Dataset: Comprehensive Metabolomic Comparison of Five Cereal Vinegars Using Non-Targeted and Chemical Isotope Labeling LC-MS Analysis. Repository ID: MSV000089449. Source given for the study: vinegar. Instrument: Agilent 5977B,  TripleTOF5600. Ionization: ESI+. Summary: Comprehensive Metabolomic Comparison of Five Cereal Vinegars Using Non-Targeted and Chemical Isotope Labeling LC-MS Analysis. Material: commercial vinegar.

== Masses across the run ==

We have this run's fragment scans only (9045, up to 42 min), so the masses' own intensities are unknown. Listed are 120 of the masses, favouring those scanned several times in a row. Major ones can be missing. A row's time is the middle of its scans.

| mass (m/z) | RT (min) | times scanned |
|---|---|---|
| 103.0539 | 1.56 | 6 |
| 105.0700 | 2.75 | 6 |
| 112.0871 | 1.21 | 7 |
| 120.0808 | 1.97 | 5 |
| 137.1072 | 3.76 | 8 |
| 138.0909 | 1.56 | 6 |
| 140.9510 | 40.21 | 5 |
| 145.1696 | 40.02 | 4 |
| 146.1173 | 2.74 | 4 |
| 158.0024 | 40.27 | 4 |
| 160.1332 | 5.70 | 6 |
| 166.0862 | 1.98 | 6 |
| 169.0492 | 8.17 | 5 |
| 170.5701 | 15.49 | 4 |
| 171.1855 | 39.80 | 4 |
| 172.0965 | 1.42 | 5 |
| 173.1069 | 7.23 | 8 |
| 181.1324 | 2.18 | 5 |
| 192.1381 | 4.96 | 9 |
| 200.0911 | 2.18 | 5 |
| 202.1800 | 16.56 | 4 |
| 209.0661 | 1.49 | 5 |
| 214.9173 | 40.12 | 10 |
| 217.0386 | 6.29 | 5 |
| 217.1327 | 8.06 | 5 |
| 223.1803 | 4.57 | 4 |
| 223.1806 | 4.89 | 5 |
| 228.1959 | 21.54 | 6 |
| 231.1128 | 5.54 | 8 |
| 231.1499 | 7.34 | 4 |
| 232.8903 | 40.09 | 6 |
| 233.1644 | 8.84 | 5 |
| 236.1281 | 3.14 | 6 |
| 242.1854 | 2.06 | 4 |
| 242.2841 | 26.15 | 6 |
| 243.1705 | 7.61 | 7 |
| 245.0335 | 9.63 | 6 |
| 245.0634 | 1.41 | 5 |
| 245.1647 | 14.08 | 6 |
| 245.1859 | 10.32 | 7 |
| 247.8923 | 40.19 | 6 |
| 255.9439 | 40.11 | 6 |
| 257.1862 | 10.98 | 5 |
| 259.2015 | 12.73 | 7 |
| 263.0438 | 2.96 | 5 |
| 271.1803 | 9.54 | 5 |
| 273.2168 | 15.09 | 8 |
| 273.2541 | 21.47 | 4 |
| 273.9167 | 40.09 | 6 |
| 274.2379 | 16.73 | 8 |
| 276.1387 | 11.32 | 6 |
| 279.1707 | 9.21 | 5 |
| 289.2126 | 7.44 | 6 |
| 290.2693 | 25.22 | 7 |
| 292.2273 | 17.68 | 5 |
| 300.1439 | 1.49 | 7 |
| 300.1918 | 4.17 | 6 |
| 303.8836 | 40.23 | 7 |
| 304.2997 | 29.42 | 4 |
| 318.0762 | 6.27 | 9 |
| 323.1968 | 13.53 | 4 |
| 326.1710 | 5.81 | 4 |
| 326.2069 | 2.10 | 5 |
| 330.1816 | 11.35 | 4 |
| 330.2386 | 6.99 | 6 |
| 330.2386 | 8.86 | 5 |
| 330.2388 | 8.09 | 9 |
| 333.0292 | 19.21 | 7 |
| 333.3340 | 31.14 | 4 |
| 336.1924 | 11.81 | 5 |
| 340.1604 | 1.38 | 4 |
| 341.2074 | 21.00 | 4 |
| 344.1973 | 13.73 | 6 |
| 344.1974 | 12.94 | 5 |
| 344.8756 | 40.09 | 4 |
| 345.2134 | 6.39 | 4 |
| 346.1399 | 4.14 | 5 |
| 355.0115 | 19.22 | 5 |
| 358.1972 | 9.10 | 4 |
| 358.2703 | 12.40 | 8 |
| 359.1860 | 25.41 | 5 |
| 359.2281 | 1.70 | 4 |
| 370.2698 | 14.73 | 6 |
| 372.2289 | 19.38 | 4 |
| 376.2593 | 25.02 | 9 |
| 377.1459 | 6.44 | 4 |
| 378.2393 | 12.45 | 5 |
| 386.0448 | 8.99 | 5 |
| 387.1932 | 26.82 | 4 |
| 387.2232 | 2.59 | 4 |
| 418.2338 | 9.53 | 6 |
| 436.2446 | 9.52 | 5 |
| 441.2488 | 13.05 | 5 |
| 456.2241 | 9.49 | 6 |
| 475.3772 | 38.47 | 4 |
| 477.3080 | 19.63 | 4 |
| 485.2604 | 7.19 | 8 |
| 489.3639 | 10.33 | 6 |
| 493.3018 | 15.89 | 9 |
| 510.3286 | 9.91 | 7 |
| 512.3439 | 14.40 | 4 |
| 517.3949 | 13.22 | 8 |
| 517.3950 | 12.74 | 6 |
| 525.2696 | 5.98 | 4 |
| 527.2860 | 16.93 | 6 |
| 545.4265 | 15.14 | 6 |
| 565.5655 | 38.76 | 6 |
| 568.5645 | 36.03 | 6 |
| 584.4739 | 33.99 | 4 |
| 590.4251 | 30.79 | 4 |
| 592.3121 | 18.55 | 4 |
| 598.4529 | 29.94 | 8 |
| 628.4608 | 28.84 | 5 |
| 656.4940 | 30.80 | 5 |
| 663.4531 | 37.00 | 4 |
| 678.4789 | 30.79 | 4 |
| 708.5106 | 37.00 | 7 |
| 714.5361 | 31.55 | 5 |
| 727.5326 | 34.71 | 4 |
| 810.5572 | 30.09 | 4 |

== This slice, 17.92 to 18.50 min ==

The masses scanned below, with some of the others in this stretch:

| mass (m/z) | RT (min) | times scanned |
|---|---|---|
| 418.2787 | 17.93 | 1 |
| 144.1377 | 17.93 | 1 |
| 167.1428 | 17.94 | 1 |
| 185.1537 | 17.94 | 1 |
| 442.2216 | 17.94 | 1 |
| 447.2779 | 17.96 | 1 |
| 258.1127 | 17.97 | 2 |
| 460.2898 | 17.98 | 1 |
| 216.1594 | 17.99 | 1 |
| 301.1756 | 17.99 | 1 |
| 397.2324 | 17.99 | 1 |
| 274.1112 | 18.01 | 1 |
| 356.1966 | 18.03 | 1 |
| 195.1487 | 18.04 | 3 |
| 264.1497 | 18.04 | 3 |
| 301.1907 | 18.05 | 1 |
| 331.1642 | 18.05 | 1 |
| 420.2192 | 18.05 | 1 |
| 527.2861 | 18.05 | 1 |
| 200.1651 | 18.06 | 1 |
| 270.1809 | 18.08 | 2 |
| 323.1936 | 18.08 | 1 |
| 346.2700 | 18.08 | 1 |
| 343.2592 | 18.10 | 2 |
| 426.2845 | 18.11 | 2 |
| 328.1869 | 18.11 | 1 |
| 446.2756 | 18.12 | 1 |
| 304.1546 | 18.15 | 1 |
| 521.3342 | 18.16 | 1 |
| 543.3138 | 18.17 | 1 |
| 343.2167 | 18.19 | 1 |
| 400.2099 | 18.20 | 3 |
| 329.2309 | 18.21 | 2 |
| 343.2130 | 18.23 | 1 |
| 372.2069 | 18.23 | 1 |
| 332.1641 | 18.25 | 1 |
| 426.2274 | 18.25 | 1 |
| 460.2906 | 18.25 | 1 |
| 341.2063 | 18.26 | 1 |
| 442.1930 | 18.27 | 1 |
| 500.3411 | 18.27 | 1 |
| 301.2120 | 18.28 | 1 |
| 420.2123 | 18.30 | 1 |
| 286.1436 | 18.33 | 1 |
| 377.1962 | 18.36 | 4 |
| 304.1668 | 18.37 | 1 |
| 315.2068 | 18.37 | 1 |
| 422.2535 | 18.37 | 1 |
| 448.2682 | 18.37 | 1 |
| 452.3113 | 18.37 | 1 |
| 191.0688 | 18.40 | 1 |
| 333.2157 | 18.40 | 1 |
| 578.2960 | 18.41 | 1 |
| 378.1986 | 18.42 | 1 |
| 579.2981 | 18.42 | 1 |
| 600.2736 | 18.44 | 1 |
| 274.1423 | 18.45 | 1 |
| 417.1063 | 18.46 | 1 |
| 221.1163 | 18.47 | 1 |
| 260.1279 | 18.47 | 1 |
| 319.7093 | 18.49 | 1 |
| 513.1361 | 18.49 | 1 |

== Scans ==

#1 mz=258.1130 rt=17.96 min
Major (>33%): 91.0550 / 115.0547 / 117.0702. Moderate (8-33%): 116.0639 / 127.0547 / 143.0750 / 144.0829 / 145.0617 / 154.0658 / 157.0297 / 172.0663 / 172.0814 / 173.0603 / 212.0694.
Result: Composition C15H16NO3+; not identified further.
Annotated peaks:
91.0550: C7H7+
115.0547: C9H7+
117.0702: C9H9+
127.0547: C10H7+
154.0658: C11H8N+
173.0603: C11H9O2+

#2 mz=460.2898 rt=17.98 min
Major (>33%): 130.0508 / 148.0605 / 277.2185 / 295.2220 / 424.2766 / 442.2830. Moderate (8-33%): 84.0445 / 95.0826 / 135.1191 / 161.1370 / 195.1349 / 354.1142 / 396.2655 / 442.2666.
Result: Ion C23H42NO8+, likely [M+H]+ of C23H41NO8; structure open. Class: Carboxylic acids and derivatives.
Possible structures for C23H41NO8 [M+H]+ (probability):
O=C(O)CCCCCCCC(O)CCCCCCCCC(=O)NC(CCC(=O)O)C(=O)O (in silico), p=0.13
CCCCCCCCC1OOC(CCCCCCCC(=O)NC(CCC(=O)O)C(=O)O)O1 (in silico), p=0.03
not listed, p=0.84
Annotated peaks:
84.0445: C4H6NO+
130.0508: C5H8NO3+
148.0605: C5H10NO4+
277.2185: C18H29O2+
442.2830: C23H40NO7+

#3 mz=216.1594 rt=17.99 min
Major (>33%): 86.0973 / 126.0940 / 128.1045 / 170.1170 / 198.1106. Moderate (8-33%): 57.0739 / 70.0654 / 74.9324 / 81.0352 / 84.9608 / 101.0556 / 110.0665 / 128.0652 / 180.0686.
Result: Composition C11H22NO3+; not identified further.

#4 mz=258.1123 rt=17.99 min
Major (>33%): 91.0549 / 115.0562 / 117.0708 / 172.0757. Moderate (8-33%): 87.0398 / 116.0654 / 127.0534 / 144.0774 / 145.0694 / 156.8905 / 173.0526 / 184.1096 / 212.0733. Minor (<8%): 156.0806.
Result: Tentative composition C15H16NO3+. This spectrum alone may not be enough to confirm it.
Possible structures for C15H15NO3 [M+H]+ (probability):
n-(2-hydroxybenzoyl) tyramine, O=C(NCCc1ccc(O)cc1)c1ccccc1O, p=0.07
4-hydroxy-N-[2-(4-hydroxyphenyl)ethyl]benzamide, O=C(NCCc1ccc(O)cc1)c1ccc(O)cc1, p=0.06
not listed, p=0.87
Annotated peaks:
91.0549: C7H7+
117.0708: C9H9+
127.0534: C10H7+
156.0806: C11H10N+
172.0757: C11H10NO+

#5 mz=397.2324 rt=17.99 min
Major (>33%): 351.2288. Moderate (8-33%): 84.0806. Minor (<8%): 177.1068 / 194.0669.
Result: C20H33N2O6+ fits the precursor's mass; [M+H]+ of C20H32N2O6. Structure not assigned.
Annotated peaks:
84.0806: C5H10N+
194.0669: C6H12NO6+
351.2288: C19H31N2O4+

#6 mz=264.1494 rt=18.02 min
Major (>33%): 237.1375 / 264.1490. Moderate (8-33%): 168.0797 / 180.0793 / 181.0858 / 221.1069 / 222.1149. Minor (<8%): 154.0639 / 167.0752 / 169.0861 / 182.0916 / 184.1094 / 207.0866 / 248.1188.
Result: Tentative composition C17H18N3+.
Annotated peaks:
221.1069: C15H13N2+
222.1149: C15H14N2+•
237.1375: C16H17N2+
248.1188: C16H14N3+
264.1490: precursor

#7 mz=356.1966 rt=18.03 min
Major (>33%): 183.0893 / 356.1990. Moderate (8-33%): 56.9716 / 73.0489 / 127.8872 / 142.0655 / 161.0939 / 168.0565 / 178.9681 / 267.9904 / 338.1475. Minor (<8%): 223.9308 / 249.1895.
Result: Ranked ion formulas (unconfirmed): C20H26N3O3+ 0.27. Fragments with one fitting formula: 142.0655 C10H8N+.

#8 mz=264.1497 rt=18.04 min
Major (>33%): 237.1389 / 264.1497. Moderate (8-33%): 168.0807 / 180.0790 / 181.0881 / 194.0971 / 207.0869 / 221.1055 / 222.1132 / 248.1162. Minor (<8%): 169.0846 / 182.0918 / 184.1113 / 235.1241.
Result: Mass differences fit HCN to 237.1389.

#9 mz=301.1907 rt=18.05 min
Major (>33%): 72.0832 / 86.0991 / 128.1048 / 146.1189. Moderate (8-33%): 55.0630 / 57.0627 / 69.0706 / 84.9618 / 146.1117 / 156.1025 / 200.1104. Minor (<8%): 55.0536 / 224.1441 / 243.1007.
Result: Fragments with one fitting formula: 146.1189 C7H16NO2+, 69.0706 C5H9+, 55.0536 C4H7+.

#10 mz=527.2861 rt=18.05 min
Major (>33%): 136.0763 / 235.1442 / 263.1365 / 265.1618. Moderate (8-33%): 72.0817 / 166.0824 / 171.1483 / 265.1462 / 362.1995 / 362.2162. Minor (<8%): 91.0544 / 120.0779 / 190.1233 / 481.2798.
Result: [M+H]+ of C28H38N4O6; a weak lead is Bilaid C, CC(C)C(NC(=O)C(N)Cc1ccc(O)cc1)C(=O)NC(C(=O)NC(Cc1ccccc1)C(=O)O)C(C)C or something close to it. Class: Carboxylic acids and derivatives.
Annotated peaks:
72.0817: C4H10N+
91.0544: C7H7+
120.0779: C3H10N3O2+
136.0763: C8H10NO+
166.0824: C4H12N3O4+
171.1483: C9H19N2O+
190.1233: C12H16NO+
235.1442: C13H19N2O2+
263.1365: C9H19N4O5+
265.1462: C16H17N4+
481.2798: C27H37N4O4+

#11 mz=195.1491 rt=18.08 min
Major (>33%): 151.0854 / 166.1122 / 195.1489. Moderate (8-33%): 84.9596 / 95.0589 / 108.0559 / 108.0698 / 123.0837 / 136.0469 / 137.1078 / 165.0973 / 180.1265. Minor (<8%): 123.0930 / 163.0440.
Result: Tentative composition C11H19N2O+. This spectrum alone may not be enough to confirm it.

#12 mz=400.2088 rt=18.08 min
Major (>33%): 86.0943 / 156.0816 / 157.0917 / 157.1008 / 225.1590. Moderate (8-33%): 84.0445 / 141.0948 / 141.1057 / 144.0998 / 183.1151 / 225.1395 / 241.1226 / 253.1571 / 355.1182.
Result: Fragments with one fitting formula: 157.1008 C12H13+, 156.0816 C11H10N+, 84.0445 C4H6NO+. Commonly read as 84.0445 (glutamate or glutamine fragment), though other structures fit.

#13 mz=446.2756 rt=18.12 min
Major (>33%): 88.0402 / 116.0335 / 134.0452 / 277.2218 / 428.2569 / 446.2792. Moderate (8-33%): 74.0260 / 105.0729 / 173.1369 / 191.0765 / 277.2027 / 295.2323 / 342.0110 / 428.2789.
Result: Fragments with one fitting formula: 116.0335 C4H6NO3+, 88.0402 C3H6NO2+.

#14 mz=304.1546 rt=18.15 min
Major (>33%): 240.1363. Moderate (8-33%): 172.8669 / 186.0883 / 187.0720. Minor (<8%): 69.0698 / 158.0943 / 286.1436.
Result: Tentative composition C17H22NO4+. This scan alone may not settle the call.
Annotated peaks:
69.0698: C5H9+
240.1363: C13H20O4+•
286.1436: C17H20NO3+

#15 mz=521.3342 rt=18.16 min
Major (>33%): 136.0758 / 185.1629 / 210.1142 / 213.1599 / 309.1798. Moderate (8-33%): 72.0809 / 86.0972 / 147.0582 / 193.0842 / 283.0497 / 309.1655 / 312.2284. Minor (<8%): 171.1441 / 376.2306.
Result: Fragments with one fitting formula: 86.0972 C5H12N+, 72.0809 C4H10N+. Commonly read as 86.0972 (leucine or isoleucine immonium), though other structures fit.

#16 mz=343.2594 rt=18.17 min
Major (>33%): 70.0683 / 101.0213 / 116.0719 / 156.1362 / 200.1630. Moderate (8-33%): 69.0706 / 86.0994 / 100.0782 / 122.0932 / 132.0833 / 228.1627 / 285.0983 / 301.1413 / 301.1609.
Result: Fragments with one fitting formula: 116.0719 C5H10NO2+, 69.0706 C5H9+.

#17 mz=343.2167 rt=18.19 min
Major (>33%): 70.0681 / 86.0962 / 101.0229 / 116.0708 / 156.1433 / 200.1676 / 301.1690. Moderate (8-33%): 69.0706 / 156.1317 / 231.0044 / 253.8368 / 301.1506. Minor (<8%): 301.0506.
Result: Mass differences fit C3H6 to 301.1690. Fragments with one fitting formula: 116.0708 C5H10NO2+, 101.0229 C4H5O3+, 86.0962 C5H12N+, 69.0706 C5H9+. Commonly read as 86.0962 (leucine or isoleucine immonium), though other structures fit.

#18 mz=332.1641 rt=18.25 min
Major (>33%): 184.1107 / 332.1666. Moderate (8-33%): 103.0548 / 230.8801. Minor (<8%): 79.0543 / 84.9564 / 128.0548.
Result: Fragments with one fitting formula: 103.0548 C8H7+, 79.0543 C6H7+.

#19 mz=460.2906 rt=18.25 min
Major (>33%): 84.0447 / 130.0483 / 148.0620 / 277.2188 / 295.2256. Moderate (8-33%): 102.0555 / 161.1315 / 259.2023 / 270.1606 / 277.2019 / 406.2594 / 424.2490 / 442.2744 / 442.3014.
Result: Mass differences fit 3 H2O to 406.2594. Fragments with one fitting formula: 102.0555 C4H8NO2+, 84.0447 C4H6NO+. Commonly read as 84.0447 (glutamate or glutamine fragment), though other structures fit.

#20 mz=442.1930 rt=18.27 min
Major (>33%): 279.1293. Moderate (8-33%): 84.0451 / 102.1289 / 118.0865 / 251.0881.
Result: Fragments with one fitting formula: 118.0865 C5H12NO2+, 102.1289 C6H16N+, 84.0451 C4H6NO+.

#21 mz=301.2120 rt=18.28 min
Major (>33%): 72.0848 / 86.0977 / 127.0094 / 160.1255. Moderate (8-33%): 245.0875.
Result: Tentative composition C15H29N2O4+.
Annotated peaks:
86.0977: C5H12N+
160.1255: C12H16+•

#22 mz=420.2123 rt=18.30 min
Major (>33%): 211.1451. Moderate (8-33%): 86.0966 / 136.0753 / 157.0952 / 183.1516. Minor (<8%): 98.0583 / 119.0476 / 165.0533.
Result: Tentative composition C21H30N3O6+.
Annotated peaks:
86.0966: C5H12N+
136.0753: C8H10NO+
211.1451: C11H19N2O2+

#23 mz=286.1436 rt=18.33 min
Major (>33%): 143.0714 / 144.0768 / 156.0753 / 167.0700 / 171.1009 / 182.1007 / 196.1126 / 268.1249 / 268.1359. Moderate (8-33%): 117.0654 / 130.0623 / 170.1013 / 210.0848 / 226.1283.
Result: Ion C17H20NO3+, likely [M+H]+ of C17H19NO3; structure open.

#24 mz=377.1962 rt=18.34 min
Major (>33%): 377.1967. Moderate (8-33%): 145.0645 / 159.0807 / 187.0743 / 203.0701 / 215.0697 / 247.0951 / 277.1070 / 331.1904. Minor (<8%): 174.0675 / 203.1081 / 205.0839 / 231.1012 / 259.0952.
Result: Ion C21H29O6+, likely [M+H]+ of C21H28O6; structure open.
Annotated peaks:
145.0645: C10H9O+
159.0807: C11H11O+
174.0675: C11H10O2+•
203.0701: C12H11O3+
203.1081: C13H15O2+
215.0697: C13H11O3+
231.1012: C14H15O3+
259.0952: C15H15O4+
277.1070: C15H17O5+
331.1904: C20H27O4+
377.1967: precursor

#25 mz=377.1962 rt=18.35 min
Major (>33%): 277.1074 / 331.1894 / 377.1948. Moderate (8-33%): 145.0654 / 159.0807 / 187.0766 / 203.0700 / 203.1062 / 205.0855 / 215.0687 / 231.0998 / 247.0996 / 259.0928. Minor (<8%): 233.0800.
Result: Ion C21H29O6+, likely [M+H]+ of C21H28O6; structure open.
Annotated peaks:
145.0654: C10H9O+
159.0807: C11H11O+
187.0766: C12H11O2+
203.0700: C12H11O3+
203.1062: C13H15O2+
205.0855: C12H13O3+
233.0800: C13H13O4+
277.1074: C15H17O5+
331.1894: C20H27O4+
377.1948: precursor

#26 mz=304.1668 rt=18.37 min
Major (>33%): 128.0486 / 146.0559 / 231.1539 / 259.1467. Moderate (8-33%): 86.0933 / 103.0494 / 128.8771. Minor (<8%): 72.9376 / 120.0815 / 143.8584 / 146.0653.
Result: Ranked ion formulas (unconfirmed): C13H26N3O3S+ 0.11. Mass differences fit CH3NO to 259.1467. Fragments with one fitting formula: 120.0815 C8H10N+, 103.0494 C3H7N2O2+.

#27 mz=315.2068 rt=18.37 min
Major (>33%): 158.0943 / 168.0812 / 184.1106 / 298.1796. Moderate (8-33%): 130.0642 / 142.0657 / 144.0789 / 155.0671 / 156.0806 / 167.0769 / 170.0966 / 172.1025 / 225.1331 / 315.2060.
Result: Ion C19H27N2O2+, likely [M+H]+ of C19H26N2O2; structure open.

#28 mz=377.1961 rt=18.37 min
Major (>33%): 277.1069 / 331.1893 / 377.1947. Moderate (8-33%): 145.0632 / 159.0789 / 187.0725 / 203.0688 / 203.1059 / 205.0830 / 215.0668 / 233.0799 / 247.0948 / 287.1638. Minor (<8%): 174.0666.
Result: Tentative composition C21H29O6+. This spectrum alone may not be enough to confirm it.

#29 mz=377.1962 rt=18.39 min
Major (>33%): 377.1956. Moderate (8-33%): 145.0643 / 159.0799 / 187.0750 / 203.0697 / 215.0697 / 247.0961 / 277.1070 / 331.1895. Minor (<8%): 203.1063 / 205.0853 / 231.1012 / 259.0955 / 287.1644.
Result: Composition C21H29O6+; not identified further.
Annotated peaks:
145.0643: C10H9O+
159.0799: C11H11O+
187.0750: C12H11O2+
203.0697: C12H11O3+
203.1063: C13H15O2+
205.0853: C12H13O3+
215.0697: C13H11O3+
231.1012: C14H15O3+
247.0961: C14H15O4+
259.0955: C15H15O4+
277.1070: C15H17O5+
287.1644: C18H23O3+
331.1895: C20H27O4+
377.1956: precursor

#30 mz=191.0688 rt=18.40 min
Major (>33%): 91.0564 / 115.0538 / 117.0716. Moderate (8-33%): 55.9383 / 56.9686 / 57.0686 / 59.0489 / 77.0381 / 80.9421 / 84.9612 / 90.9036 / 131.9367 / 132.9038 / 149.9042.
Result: Tentative composition C11H11O3+. This scan alone may not settle the call. Some main peaks are unassigned, so the spectrum may be mixed.

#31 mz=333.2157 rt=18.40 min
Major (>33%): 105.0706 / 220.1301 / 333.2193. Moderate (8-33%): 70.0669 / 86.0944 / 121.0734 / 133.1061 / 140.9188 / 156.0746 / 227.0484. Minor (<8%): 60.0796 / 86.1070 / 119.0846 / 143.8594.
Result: Tentative composition C19H29N2O3+. This ion alone may not settle the call.

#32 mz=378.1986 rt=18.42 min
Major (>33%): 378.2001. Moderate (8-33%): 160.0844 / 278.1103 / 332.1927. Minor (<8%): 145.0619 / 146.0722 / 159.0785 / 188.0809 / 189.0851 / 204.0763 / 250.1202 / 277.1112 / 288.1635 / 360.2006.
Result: Tentative composition C21H29O6+. The selected precursor is its M+1 isotope peak.

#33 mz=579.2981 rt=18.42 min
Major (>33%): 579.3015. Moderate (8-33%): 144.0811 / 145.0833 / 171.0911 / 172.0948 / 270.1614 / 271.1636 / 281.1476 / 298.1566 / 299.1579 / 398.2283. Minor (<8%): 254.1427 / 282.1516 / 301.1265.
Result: Ion C31H40N5O6+, likely [M+H]+ of C31H39N5O6; structure open. Class: Polypeptides. The selected precursor is its M+1 isotope peak.

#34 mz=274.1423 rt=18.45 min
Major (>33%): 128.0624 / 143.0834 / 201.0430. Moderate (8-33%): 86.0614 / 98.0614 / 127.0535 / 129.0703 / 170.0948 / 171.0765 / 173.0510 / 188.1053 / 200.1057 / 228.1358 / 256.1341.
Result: Fragments with one fitting formula: 129.0703 C10H9+.

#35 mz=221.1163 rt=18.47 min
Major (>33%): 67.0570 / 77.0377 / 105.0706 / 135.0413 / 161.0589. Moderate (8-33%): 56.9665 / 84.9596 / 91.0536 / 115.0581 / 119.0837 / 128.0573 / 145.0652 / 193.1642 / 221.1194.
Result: Tentative composition C13H17O3+.
Annotated peaks:
77.0377: C6H5+
91.0536: C7H7+
105.0706: C8H9+
145.0652: C10H9O+
161.0589: C10H9O2+
221.1194: precursor

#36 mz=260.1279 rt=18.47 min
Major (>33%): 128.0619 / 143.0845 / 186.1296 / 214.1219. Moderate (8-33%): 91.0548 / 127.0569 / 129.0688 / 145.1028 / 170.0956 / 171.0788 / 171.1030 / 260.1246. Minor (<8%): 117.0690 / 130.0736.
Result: Mass differences fit CH2O2 to 214.1219. Fragments with one fitting formula: 91.0548 C7H7+.

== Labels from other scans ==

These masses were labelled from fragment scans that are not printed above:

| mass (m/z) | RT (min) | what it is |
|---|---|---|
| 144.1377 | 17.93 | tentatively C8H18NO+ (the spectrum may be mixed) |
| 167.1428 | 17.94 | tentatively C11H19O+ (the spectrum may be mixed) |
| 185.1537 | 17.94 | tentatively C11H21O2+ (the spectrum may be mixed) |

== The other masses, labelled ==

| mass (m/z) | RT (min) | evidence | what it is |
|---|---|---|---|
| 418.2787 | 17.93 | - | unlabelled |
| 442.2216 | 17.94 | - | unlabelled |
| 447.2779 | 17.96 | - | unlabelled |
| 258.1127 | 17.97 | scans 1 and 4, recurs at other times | C15H16NO3+ (perhaps background, or a peak's tail) |
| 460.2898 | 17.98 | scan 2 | probably C23H41NO8 [M+H]+ |
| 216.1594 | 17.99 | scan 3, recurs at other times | probably C11H22NO3+ (perhaps background, or a peak's tail) |
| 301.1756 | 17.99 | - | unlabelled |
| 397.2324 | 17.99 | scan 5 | probably C20H32N2O6 [M+H]+ |
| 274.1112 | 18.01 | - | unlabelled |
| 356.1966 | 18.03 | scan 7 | unlabelled |
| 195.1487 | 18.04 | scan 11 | tentatively C11H19N2O+ |
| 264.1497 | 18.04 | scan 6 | tentatively C17H18N3+ |
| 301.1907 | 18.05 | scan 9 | unlabelled |
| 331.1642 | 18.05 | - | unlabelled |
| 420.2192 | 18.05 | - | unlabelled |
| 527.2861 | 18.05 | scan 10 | tentatively Bilaid C or an isomer, C28H38N4O6 [M+H]+ |
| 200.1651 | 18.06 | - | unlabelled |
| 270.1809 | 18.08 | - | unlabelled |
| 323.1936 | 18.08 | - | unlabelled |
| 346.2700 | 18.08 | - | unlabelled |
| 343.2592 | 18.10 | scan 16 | unlabelled |
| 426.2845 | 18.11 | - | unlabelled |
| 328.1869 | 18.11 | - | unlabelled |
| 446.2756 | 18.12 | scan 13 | unlabelled |
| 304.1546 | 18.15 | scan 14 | tentatively C17H22NO4+ |
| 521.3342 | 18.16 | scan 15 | unlabelled |
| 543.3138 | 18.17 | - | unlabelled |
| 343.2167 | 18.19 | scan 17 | unlabelled |
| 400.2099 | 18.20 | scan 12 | unlabelled |
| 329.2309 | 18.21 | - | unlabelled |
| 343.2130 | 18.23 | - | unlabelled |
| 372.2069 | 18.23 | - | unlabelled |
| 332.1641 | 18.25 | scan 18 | unlabelled |
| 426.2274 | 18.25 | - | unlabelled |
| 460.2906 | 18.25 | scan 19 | unlabelled |
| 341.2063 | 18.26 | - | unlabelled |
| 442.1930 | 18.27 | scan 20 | unlabelled |
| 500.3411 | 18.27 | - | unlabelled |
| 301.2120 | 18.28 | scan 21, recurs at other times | tentatively C15H29N2O4+ (perhaps background, or a peak's tail) |
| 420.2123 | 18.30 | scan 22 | tentatively C21H30N3O6+ |
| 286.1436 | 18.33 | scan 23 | probably C17H19NO3 [M+H]+ |
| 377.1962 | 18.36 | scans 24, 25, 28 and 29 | probably C21H28O6 [M+H]+ |
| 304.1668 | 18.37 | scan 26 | unlabelled |
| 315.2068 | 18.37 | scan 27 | probably C19H26N2O2 [M+H]+ |
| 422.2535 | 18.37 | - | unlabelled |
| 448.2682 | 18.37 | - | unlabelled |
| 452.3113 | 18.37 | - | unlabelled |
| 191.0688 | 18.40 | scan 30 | tentatively C11H11O3+ (the spectrum may be mixed) |
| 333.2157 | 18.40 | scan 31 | tentatively C19H29N2O3+ |
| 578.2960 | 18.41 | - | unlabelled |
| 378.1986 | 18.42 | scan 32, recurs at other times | perhaps an isotope peak of C21H29O6+ (perhaps background, or a peak's tail) |
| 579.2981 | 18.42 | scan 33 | perhaps an isotope peak of C31H40N5O6+ |
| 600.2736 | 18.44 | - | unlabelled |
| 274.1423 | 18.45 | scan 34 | unlabelled |
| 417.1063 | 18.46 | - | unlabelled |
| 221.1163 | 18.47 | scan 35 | tentatively C13H17O3+ |
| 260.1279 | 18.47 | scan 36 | unlabelled |
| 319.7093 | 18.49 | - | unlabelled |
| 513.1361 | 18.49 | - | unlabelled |